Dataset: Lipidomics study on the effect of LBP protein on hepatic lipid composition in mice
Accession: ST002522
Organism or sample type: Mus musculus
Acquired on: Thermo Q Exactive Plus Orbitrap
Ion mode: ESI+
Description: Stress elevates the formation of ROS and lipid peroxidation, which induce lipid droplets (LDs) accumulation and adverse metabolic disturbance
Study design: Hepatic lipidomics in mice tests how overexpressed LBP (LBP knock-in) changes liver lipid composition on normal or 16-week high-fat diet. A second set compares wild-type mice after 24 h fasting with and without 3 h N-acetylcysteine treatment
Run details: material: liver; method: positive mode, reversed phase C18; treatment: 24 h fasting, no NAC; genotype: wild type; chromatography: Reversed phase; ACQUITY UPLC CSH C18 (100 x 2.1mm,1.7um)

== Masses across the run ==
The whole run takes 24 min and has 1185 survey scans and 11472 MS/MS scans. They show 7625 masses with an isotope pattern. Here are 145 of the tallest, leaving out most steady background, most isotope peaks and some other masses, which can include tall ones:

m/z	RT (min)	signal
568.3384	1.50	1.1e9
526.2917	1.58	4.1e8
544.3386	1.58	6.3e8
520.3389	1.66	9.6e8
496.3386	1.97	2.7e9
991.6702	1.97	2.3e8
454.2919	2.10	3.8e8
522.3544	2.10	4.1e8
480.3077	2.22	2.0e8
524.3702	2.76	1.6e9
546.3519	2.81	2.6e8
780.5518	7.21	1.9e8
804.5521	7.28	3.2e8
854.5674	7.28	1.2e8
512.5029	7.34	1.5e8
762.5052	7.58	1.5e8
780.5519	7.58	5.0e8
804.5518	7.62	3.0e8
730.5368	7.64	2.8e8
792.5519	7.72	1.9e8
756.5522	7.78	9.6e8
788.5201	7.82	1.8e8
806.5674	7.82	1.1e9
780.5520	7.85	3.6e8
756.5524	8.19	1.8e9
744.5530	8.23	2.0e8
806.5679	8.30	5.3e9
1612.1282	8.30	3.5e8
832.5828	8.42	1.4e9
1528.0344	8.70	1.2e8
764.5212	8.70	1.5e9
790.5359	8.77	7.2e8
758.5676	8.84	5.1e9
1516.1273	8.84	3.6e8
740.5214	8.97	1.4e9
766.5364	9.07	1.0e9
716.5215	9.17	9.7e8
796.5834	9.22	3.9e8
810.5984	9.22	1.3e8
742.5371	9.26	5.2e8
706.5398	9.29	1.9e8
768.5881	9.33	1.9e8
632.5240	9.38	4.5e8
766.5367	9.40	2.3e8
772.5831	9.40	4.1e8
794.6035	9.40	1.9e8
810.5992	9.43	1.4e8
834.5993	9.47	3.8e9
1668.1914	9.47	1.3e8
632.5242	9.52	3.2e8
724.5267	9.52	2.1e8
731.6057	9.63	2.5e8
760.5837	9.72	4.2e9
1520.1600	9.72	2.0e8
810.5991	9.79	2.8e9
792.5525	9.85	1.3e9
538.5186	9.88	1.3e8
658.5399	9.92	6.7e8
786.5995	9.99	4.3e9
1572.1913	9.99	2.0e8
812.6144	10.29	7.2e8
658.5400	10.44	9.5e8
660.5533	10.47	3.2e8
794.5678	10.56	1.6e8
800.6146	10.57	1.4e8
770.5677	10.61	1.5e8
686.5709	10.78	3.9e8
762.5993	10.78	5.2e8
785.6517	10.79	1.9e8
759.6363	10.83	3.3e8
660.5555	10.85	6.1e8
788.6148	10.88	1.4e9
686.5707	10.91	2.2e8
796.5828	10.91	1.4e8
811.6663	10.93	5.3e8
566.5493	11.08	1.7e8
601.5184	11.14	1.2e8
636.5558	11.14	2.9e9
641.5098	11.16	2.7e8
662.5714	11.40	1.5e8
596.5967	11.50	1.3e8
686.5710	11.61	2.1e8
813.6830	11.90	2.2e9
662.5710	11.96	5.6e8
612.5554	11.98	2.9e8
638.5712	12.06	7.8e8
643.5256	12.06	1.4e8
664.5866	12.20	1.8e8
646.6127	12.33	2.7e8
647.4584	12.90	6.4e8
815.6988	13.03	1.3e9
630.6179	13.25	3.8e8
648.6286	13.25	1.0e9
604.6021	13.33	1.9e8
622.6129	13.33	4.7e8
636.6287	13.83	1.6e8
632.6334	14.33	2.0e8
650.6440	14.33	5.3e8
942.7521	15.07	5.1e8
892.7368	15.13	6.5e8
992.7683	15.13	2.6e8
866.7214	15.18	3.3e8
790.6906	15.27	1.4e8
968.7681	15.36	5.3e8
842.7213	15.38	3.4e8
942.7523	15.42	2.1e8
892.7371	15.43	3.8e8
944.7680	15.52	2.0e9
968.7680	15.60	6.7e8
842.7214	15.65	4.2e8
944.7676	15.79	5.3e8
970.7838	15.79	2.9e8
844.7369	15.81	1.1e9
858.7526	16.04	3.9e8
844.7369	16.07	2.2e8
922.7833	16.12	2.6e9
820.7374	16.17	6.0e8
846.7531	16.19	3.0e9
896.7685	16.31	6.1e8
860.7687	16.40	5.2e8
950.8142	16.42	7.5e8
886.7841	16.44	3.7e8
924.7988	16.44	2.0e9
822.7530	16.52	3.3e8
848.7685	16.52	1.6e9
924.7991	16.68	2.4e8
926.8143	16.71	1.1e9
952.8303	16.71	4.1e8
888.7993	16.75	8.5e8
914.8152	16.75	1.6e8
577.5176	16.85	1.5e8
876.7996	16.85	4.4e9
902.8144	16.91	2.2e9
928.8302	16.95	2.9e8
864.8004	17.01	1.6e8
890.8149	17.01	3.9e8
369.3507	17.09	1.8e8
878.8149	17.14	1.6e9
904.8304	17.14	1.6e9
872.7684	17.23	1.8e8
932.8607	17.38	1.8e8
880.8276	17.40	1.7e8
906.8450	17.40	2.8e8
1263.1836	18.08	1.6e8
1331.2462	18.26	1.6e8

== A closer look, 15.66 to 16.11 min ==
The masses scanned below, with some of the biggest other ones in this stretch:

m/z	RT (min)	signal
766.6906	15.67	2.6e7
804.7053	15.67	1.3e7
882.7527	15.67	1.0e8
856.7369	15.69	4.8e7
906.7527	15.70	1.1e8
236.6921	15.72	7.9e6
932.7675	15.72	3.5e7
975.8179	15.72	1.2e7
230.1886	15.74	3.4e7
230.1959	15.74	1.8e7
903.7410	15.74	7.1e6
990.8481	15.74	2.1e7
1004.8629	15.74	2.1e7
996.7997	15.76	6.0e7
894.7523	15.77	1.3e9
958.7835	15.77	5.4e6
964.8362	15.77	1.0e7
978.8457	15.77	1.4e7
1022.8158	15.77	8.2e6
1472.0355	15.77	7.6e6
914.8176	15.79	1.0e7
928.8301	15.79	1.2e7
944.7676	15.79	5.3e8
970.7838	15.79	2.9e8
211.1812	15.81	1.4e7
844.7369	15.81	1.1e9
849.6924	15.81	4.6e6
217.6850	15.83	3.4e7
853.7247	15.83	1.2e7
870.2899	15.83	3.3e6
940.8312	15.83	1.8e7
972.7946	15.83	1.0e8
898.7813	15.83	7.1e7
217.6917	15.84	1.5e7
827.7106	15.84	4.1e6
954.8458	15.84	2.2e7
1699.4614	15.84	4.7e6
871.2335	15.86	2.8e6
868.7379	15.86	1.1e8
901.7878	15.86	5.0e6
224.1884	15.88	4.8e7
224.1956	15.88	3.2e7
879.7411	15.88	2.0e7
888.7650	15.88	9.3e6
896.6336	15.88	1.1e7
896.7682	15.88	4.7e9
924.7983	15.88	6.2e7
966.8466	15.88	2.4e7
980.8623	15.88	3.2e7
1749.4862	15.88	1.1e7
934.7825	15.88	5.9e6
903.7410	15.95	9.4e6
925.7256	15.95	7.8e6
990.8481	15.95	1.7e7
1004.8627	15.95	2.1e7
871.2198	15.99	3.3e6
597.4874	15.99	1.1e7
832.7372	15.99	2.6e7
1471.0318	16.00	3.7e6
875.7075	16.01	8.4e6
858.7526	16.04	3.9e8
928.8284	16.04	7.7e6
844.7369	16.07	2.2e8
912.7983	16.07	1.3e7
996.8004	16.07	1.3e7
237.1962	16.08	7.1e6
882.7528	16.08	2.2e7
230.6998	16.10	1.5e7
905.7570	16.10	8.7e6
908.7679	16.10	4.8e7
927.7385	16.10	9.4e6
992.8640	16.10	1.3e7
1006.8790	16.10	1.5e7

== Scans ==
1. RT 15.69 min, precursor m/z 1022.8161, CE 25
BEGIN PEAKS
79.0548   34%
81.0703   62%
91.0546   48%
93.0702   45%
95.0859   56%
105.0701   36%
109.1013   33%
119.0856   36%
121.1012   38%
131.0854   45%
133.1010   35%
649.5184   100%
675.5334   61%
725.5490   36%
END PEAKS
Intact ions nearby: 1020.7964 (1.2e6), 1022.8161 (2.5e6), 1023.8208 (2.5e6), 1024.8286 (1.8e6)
The ion is C67H108NO6+. Likely class: Glycerolipids.
Peak formulas, by exact mass:
  79.0548 = C6H7+
  81.0703 = C6H9+
  91.0546 = C7H7+
  93.0702 = C7H9+
  95.0859 = C7H11+
  105.0701 = C8H9+
  109.1013 = C8H13+
  119.0856 = C9H11+
  121.1012 = C9H13+
  131.0854 = C10H11+
  133.1010 = C10H13+
  649.5184 = C43H69O4+
  675.5334 = C45H71O4+
  725.5490 = C49H73O4+

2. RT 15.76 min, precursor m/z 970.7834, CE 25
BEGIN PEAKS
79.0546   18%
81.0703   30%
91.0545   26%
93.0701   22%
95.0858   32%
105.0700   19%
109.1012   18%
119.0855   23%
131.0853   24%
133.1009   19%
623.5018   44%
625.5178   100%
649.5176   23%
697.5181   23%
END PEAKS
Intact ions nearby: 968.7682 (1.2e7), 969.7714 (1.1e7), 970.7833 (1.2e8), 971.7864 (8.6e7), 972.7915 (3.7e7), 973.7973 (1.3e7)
Ion C63H104NO6+, likely [M+NH4]+ of C63H100O6; structure open. Likely class: Glycerolipids.
Peak formulas, by exact mass:
  79.0546 = C6H7+
  81.0703 = C6H9+
  91.0545 = C7H7+
  93.0701 = C7H9+
  95.0858 = C7H11+
  105.0700 = C8H9+
  109.1012 = C8H13+
  119.0855 = C9H11+
  131.0853 = C10H11+
  133.1009 = C10H13+
  623.5018 = C41H67O4+
  625.5178 = C41H69O4+
  649.5176 = C43H69O4+
  697.5181 = C47H69O4+

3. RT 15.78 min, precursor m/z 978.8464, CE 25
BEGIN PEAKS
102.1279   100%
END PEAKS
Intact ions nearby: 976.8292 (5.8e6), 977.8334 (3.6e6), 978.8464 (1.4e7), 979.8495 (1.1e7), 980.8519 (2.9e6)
The ion is C63H112NO6+. A better scan would help confirm this.
Peak formulas, by exact mass:
  102.1279 = C6H16N+

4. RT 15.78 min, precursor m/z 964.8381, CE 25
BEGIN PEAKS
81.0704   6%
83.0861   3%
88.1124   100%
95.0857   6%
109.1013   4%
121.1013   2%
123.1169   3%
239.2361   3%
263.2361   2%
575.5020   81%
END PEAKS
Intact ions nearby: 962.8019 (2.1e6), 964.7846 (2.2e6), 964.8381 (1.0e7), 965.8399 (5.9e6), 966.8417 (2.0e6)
Fragments with one fitting formula: 95.0857 C7H11+, 88.1124 C5H14N+, 81.0704 C6H9+. Formula: undetermined. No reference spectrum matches.

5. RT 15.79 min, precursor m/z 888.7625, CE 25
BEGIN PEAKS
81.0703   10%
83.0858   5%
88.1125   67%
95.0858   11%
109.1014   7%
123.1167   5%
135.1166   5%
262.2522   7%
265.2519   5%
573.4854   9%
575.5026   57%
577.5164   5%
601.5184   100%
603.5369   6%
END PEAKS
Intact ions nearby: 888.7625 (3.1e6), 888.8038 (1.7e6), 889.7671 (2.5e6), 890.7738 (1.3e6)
Ion formula probably C55H102NO7+. Likely class: Glycerolipids.
Peak formulas, by exact mass:
  81.0703 = C6H9+
  83.0858 = C6H11+
  95.0858 = C7H11+
  109.1014 = C8H13+
  123.1167 = C9H15+
  135.1166 = C10H15+
  265.2519 = C18H33O+
  575.5026 = C37H67O4+
  601.5184 = C39H69O4+
  603.5369 = C39H71O4+

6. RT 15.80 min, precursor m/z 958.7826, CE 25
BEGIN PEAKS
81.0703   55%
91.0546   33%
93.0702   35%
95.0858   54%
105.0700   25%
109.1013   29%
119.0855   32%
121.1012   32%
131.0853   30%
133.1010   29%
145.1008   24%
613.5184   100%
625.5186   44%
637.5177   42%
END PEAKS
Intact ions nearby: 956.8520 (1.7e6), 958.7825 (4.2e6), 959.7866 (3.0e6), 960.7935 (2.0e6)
The ion is C62H104NO6+. Likely class: Glycerolipids.
Peak formulas, by exact mass:
  81.0703 = C6H9+
  91.0546 = C7H7+
  93.0702 = C7H9+
  95.0858 = C7H11+
  105.0700 = C8H9+
  109.1013 = C8H13+
  119.0855 = C9H11+
  121.1012 = C9H13+
  131.0853 = C10H11+
  133.1010 = C10H13+
  145.1008 = C11H13+
  613.5184 = C40H69O4+
  625.5186 = C41H69O4+
  637.5177 = C42H69O4+

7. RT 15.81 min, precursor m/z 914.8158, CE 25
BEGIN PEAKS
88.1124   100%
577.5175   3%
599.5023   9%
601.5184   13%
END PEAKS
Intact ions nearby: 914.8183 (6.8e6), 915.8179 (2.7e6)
Ion formula probably C58H108NO6+.
Peak formulas, by exact mass:
  599.5023 = C39H67O4+
  601.5184 = C39H69O4+

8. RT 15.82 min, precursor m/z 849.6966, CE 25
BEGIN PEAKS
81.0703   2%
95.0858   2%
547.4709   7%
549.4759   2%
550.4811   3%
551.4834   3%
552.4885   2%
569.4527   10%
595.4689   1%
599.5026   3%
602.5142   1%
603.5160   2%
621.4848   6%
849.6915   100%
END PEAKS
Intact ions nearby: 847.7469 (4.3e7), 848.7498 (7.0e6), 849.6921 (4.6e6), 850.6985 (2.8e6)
Ion formula probably C53H94NaO6+.
Peak formulas, by exact mass:
  81.0703 = C6H9+
  95.0858 = C7H11+
  552.4885 = C36H65NaO2+•
  569.4527 = C35H62NaO4+
  595.4689 = C37H64NaO4+
  621.4848 = C39H66NaO4+
  849.6915 = C53H94NaO6+ (precursor)

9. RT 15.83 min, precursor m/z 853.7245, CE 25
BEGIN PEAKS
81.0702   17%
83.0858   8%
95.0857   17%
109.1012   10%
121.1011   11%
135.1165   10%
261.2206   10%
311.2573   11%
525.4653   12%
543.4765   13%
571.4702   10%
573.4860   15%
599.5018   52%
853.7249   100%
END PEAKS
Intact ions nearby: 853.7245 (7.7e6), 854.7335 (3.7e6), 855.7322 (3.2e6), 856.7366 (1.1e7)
Ion C55H97O6+, likely [M+H]+ of C55H96O6; structure open.
Peak formulas, by exact mass:
  81.0702 = C6H9+
  83.0858 = C6H11+
  95.0857 = C7H11+
  109.1012 = C8H13+
  121.1011 = C9H13+
  135.1165 = C10H15+
  261.2206 = C18H29O+
  311.2573 = C19H35O3+
  525.4653 = C36H61O2+
  543.4765 = C36H63O3+
  599.5018 = C39H67O4+
  853.7249 = C55H97O6+ (precursor)

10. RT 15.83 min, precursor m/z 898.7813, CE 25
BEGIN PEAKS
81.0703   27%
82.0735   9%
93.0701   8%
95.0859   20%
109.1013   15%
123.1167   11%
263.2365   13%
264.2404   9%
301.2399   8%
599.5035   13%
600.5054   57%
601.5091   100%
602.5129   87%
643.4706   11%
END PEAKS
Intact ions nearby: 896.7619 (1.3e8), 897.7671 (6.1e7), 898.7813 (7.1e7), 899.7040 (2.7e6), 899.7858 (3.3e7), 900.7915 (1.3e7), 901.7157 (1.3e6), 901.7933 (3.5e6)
Ion formula probably C57H104NO6+. Likely class: Glycerolipids.
Peak formulas, by exact mass:
  81.0703 = C6H9+
  93.0701 = C7H9+
  95.0859 = C7H11+
  109.1013 = C8H13+
  123.1167 = C9H15+
  263.2365 = C18H31O+
  599.5035 = C39H67O4+
  601.5091 = C38H67NO4+•
  602.5129 = C38H68NO4+

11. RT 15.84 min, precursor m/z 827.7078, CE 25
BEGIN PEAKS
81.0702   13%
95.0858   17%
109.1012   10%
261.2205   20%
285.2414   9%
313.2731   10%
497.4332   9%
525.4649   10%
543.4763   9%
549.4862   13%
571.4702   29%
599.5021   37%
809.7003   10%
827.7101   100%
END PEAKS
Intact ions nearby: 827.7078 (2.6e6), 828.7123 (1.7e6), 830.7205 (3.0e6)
Comes out with scan 8, and together they fit one molecule, C53H94O6, as [M+Na]+ there and [M+H]+ here. The ion is then C53H95O6+.
Peak formulas, by exact mass:
  81.0702 = C6H9+
  95.0858 = C7H11+
  109.1012 = C8H13+
  313.2731 = C19H37O3+
  543.4763 = C36H63O3+
  599.5021 = C39H67O4+
  809.7003 = C53H93O5+ loss of H2O
  827.7101 = C53H95O6+ (precursor)

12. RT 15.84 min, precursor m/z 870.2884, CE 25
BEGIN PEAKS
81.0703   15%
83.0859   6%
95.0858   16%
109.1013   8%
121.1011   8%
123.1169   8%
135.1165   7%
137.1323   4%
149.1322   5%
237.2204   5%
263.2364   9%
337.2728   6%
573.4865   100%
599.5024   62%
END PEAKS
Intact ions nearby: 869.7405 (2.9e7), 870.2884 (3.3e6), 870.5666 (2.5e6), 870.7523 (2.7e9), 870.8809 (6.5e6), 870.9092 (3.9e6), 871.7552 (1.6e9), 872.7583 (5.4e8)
Fragments with one fitting formula: 135.1165 C10H15+, 123.1169 C9H15+, 121.1011 C9H13+, 109.1013 C8H13+, 95.0858 C7H11+, 83.0859 C6H11+, 81.0703 C6H9+. Formula: undetermined. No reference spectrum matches. The spectrum may be mixed.

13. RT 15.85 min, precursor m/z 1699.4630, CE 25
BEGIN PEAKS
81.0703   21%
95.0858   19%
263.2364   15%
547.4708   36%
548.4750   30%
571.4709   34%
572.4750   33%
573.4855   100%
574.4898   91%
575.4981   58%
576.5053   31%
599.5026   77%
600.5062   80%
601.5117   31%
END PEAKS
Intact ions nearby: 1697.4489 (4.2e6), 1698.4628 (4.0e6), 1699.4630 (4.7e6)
Ion formula probably C108H196NO12+. Another ion of the same compound would help confirm this. Some main peaks are unassigned, so the spectrum may be mixed.

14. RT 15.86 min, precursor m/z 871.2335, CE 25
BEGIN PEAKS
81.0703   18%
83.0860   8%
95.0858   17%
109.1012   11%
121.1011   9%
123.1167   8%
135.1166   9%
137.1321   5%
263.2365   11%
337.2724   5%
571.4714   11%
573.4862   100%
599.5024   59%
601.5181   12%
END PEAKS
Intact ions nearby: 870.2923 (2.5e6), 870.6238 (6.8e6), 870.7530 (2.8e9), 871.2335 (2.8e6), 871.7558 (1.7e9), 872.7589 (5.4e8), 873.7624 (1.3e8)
Fragments with one fitting formula: 137.1321 C10H17+, 135.1166 C10H15+, 123.1167 C9H15+, 121.1011 C9H13+, 109.1012 C8H13+, 95.0858 C7H11+, 83.0860 C6H11+, 81.0703 C6H9+. Formula: undetermined. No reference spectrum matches. The spectrum may be mixed.

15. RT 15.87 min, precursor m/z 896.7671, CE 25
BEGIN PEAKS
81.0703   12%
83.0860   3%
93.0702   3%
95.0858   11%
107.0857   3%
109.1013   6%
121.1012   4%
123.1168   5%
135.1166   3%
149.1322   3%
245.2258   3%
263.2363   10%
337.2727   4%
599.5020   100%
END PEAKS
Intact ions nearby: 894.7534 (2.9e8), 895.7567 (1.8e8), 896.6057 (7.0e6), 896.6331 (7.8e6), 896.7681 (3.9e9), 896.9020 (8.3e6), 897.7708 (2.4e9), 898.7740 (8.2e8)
[M+NH4]+ of TG 54:6, C57H98O6 (rule-based lipid annotation).
Peak formulas, by exact mass:
  81.0703 = C6H9+
  95.0858 = C7H11+
  109.1013 = C8H13+
  123.1168 = C9H15+
  263.2363 = C18H31O+
  599.5020 = C39H67O4+

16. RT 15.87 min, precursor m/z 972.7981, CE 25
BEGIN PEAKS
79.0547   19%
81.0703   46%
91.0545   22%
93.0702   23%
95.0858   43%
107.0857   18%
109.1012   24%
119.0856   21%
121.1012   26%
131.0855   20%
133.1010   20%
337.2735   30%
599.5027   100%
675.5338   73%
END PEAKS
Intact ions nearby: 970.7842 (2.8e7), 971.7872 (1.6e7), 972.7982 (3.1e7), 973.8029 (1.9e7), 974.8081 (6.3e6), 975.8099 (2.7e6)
[M+NH4]+ of TG 60:10, C63H102O6 (rule-based lipid annotation).
Peak formulas, by exact mass:
  79.0547 = C6H7+
  81.0703 = C6H9+
  91.0545 = C7H7+
  93.0702 = C7H9+
  95.0858 = C7H11+
  107.0857 = C8H11+
  109.1012 = C8H13+
  119.0856 = C9H11+
  121.1012 = C9H13+
  131.0855 = C10H11+
  133.1010 = C10H13+
  337.2735 = C21H37O3+
  599.5027 = C39H67O4+
  675.5338 = C45H71O4+

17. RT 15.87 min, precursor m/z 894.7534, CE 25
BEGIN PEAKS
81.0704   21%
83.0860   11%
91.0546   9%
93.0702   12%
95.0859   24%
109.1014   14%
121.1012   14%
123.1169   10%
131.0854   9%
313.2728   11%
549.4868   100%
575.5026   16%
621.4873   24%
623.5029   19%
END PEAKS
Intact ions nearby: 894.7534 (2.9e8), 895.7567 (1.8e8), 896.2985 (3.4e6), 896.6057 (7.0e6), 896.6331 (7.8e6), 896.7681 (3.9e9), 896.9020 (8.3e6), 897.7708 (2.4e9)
Level 3: TG 54:7 | C57H96O6 | [M+NH4]+.
Peak formulas, by exact mass:
  81.0704 = C6H9+
  83.0860 = C6H11+
  91.0546 = C7H7+
  93.0702 = C7H9+
  95.0859 = C7H11+
  109.1014 = C8H13+
  121.1012 = C9H13+
  123.1169 = C9H15+
  131.0854 = C10H11+
  549.4868 = C35H65O4+
  575.5026 = C37H67O4+
  621.4873 = C41H65O4+
  623.5029 = C41H67O4+

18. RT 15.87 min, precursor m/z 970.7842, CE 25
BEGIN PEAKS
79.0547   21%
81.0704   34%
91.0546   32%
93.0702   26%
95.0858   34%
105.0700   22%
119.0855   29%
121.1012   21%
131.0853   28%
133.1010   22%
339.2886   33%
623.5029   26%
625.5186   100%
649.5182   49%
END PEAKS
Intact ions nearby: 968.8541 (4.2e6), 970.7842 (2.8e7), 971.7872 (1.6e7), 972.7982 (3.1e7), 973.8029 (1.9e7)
Level 3: TG 60:11 | C63H100O6 | [M+NH4]+.
Peak formulas, by exact mass:
  79.0547 = C6H7+
  81.0704 = C6H9+
  91.0546 = C7H7+
  93.0702 = C7H9+
  95.0858 = C7H11+
  105.0700 = C8H9+
  119.0855 = C9H11+
  121.1012 = C9H13+
  131.0853 = C10H11+
  133.1010 = C10H13+
  339.2886 = C21H39O3+
  623.5029 = C41H67O4+
  625.5186 = C41H69O4+
  649.5182 = C43H69O4+

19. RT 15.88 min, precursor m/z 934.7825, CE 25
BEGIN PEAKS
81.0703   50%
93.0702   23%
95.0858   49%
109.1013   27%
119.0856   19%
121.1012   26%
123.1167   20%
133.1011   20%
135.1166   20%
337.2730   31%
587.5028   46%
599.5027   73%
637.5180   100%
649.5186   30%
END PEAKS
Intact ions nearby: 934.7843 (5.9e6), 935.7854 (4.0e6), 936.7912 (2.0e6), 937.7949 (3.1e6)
[M+NH4]+ of TG 57:8, C60H100O6 (rule-based lipid annotation). Sum composition; the individual chains are not resolved.
Peak formulas, by exact mass:
  81.0703 = C6H9+
  93.0702 = C7H9+
  95.0858 = C7H11+
  109.1013 = C8H13+
  119.0856 = C9H11+
  121.1012 = C9H13+
  123.1167 = C9H15+
  133.1011 = C10H13+
  135.1166 = C10H15+
  337.2730 = C21H37O3+
  587.5028 = C38H67O4+
  599.5027 = C39H67O4+
  637.5180 = C42H69O4+
  649.5186 = C43H69O4+

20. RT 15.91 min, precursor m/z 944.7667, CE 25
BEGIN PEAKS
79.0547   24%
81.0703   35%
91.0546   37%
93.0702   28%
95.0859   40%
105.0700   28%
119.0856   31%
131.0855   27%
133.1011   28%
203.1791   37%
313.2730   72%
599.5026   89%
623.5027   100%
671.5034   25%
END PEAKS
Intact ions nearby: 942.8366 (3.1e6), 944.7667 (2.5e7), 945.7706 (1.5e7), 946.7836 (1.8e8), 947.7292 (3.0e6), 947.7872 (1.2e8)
Lipid: TG 58:10 (C61H98O6, [M+NH4]+).
Peak formulas, by exact mass:
  79.0547 = C6H7+
  81.0703 = C6H9+
  91.0546 = C7H7+
  93.0702 = C7H9+
  95.0859 = C7H11+
  105.0700 = C8H9+
  119.0856 = C9H11+
  131.0855 = C10H11+
  133.1011 = C10H13+
  203.1791 = C15H23+
  313.2730 = C19H37O3+
  599.5026 = C39H67O4+
  623.5027 = C41H67O4+
  671.5034 = C45H67O4+

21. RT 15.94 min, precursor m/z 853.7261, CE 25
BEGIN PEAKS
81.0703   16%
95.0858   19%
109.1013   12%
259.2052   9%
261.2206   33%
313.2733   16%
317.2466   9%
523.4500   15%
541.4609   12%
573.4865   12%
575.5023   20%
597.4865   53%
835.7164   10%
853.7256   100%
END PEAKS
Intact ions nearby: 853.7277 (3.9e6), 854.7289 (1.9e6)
The ion is C55H97O6+. Likely class: Glycerolipids.
Peak formulas, by exact mass:
  81.0703 = C6H9+
  95.0858 = C7H11+
  109.1013 = C8H13+
  259.2052 = C18H27O+
  313.2733 = C19H37O3+
  523.4500 = C36H59O2+
  541.4609 = C36H61O3+
  573.4865 = C37H65O4+
  575.5023 = C37H67O4+
  597.4865 = C39H65O4+
  835.7164 = C55H95O5+ loss of H2O
  853.7256 = C55H97O6+ (precursor)

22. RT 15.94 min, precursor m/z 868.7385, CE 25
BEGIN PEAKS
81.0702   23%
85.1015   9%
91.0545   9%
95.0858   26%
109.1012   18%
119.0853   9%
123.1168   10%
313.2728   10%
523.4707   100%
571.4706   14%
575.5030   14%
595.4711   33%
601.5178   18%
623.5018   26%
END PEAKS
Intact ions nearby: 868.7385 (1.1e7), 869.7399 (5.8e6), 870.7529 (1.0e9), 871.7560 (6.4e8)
triacylglycerol; TG 52:6; C55H94O6; [M+NH4]+. Sum composition; the individual chains are not resolved.
Peak formulas, by exact mass:
  81.0702 = C6H9+
  85.1015 = C6H13+
  91.0545 = C7H7+
  95.0858 = C7H11+
  109.1012 = C8H13+
  119.0853 = C9H11+
  123.1168 = C9H15+
  571.4706 = C37H63O4+
  575.5030 = C37H67O4+
  595.4711 = C39H63O4+
  601.5178 = C39H69O4+
  623.5018 = C41H67O4+

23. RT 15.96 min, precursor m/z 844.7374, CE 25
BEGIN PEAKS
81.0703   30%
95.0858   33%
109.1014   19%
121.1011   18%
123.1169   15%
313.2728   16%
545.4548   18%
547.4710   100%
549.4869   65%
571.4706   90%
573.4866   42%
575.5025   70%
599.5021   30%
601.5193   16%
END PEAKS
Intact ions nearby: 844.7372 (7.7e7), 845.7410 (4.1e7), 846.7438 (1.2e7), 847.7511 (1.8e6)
Appears at about the same time as scan 8, and the two masses fit one molecule, C53H94O6, as [M+Na]+ there and [M+NH4]+ here. [M+NH4]+ of TG 50:4, C53H94O6 (rule-based lipid annotation).
Peak formulas, by exact mass:
  81.0703 = C6H9+
  95.0858 = C7H11+
  109.1014 = C8H13+
  121.1011 = C9H13+
  123.1169 = C9H15+
  547.4710 = C35H63O4+
  549.4869 = C35H65O4+
  571.4706 = C37H63O4+
  573.4866 = C37H65O4+
  575.5025 = C37H67O4+
  599.5021 = C39H67O4+
  601.5193 = C39H69O4+

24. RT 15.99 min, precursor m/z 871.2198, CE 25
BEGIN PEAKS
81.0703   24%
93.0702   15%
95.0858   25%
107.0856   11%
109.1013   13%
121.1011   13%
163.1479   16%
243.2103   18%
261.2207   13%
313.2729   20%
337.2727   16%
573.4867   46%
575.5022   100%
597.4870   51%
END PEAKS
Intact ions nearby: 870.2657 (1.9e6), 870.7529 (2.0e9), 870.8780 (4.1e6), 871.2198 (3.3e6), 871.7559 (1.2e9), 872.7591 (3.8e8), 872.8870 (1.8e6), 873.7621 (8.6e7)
Fragments with one fitting formula: 163.1479 C12H19+, 121.1011 C9H13+, 109.1013 C8H13+, 107.0856 C8H11+, 95.0858 C7H11+, 93.0702 C7H9+, 81.0703 C6H9+. Formula: undetermined. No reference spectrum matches. The spectrum may be mixed.

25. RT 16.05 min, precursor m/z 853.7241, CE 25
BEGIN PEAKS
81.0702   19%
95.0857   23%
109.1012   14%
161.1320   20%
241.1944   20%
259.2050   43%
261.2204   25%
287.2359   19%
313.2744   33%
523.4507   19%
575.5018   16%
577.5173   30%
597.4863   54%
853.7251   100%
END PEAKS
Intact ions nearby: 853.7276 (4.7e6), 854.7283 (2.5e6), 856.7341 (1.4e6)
Ion C55H97O6+, likely [M+H]+ of C55H96O6; structure open. Likely class: Glycerolipids.
Peak formulas, by exact mass:
  81.0702 = C6H9+
  95.0857 = C7H11+
  109.1012 = C8H13+
  161.1320 = C12H17+
  259.2050 = C18H27O+
  313.2744 = C19H37O3+
  523.4507 = C36H59O2+
  597.4863 = C39H65O4+
  853.7251 = C55H97O6+ (precursor)

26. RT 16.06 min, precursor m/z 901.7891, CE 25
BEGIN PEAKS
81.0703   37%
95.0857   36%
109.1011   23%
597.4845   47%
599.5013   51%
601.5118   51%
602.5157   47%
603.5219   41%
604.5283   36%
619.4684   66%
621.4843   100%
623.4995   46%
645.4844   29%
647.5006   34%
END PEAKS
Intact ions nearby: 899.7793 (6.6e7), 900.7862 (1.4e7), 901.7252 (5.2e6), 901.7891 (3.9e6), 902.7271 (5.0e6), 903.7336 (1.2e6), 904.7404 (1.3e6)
Fragments with one fitting formula: 109.1011 C8H13+, 95.0857 C7H11+, 81.0703 C6H9+. Formula: undetermined. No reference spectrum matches. The spectrum may be mixed.

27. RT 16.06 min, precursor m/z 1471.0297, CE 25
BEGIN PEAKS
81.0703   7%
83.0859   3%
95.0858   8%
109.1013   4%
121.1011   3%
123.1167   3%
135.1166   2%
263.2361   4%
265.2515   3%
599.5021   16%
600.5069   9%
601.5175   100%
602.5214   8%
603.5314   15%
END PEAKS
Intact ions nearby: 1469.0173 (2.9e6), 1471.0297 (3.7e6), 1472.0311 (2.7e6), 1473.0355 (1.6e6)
The ion is C81H150NO17P2+. Some main peaks are unassigned, so the spectrum may be mixed.

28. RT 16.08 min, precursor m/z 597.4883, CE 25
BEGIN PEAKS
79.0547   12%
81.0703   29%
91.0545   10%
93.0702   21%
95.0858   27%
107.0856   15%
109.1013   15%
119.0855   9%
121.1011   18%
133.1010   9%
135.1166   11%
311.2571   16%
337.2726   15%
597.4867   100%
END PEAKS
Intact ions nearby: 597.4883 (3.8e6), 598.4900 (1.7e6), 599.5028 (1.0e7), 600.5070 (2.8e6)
Ion formula probably C39H65O4+.
Peak formulas, by exact mass:
  79.0547 = C6H7+
  81.0703 = C6H9+
  91.0545 = C7H7+
  93.0702 = C7H9+
  95.0858 = C7H11+
  107.0856 = C8H11+
  109.1013 = C8H13+
  119.0855 = C9H11+
  121.1011 = C9H13+
  133.1010 = C10H13+
  135.1166 = C10H15+
  597.4867 = C39H65O4+ (precursor)

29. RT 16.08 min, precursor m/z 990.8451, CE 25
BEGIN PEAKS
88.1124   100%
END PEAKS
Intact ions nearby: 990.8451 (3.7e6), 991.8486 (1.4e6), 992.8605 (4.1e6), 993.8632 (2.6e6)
Ion formula probably C64H112NO6+. Likely class: Glycerolipids. A better scan would help confirm this.

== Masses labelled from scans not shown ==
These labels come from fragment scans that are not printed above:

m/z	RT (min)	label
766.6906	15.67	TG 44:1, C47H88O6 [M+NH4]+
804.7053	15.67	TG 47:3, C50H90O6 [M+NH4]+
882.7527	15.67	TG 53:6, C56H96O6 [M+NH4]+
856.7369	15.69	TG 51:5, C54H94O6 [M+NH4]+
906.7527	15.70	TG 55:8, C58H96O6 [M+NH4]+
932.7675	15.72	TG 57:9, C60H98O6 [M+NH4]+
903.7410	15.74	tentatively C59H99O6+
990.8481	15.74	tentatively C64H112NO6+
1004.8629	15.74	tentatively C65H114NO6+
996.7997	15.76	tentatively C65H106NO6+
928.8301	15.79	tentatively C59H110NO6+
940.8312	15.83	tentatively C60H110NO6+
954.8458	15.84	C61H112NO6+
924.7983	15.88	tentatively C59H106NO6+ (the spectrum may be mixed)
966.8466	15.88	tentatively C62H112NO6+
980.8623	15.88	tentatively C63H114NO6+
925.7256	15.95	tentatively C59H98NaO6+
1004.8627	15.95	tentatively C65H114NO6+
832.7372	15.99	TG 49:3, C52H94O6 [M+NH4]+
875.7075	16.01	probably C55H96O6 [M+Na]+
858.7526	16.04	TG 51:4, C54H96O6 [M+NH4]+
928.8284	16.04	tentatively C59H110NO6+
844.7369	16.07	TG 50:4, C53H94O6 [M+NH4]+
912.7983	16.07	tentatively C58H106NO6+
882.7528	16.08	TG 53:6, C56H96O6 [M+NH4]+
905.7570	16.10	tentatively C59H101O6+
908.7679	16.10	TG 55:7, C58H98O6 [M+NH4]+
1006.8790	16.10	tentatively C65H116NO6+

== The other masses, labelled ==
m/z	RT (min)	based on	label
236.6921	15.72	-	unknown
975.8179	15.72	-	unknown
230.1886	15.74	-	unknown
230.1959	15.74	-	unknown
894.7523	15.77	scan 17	TG 54:7, C57H96O6 [M+NH4]+
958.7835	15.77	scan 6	C62H104NO6+
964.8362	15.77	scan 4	unknown
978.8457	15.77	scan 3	probably C63H112NO6+
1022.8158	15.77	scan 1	C67H108NO6+
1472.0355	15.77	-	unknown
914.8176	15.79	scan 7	tentatively C58H108NO6+
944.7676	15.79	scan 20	TG 58:10, C61H98O6 [M+NH4]+
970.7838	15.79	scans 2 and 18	TG 60:11, C63H100O6 [M+NH4]+
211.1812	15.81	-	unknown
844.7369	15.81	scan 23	TG 50:4, C53H94O6 [M+NH4]+
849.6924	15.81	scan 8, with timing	probably [M+Na]+ of the molecule that gives 844.7369 (TG 50:4)
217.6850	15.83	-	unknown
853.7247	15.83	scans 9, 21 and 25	probably C55H96O6 [M+H]+
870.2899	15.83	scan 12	unknown
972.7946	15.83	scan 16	TG 60:10, C63H102O6 [M+NH4]+
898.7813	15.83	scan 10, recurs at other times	tentatively C57H104NO6+ (perhaps background, or a peak's tail)
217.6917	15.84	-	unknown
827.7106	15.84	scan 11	probably C53H94O6 [M+H]+
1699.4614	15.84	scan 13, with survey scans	probably an isotope peak of 1697.4535, and not the ion that its scan alone suggests
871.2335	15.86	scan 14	unknown
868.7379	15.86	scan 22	TG 52:6, C55H94O6 [M+NH4]+
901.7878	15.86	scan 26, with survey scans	probably an isotope peak of 896.7682
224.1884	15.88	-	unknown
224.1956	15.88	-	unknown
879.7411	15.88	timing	probably [M+H]+ of the molecule that gives 896.7682 (TG 54:6)
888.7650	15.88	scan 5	tentatively C55H102NO7+
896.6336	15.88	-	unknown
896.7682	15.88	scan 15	TG 54:6, C57H98O6 [M+NH4]+
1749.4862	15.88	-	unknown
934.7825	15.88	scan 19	TG 57:8, C60H100O6 [M+NH4]+
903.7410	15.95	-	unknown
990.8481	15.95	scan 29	tentatively C64H112NO6+
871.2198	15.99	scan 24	unknown
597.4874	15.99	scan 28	tentatively C39H65O4+
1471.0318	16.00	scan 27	probably C81H150NO17P2+ (the spectrum may be mixed)
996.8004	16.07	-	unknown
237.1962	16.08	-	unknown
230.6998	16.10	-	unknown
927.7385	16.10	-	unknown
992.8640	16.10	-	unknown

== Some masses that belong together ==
- At 15.81 min, 2 masses probably come from one molecule, TG 50:4 (C53H94O6): 844.7369 [M+NH4]+ and 849.6924 [M+Na]+.
- At 15.88 min, 2 masses probably come from one molecule, TG 54:6 (C57H98O6): 896.7682 [M+NH4]+ and 879.7411 [M+H]+.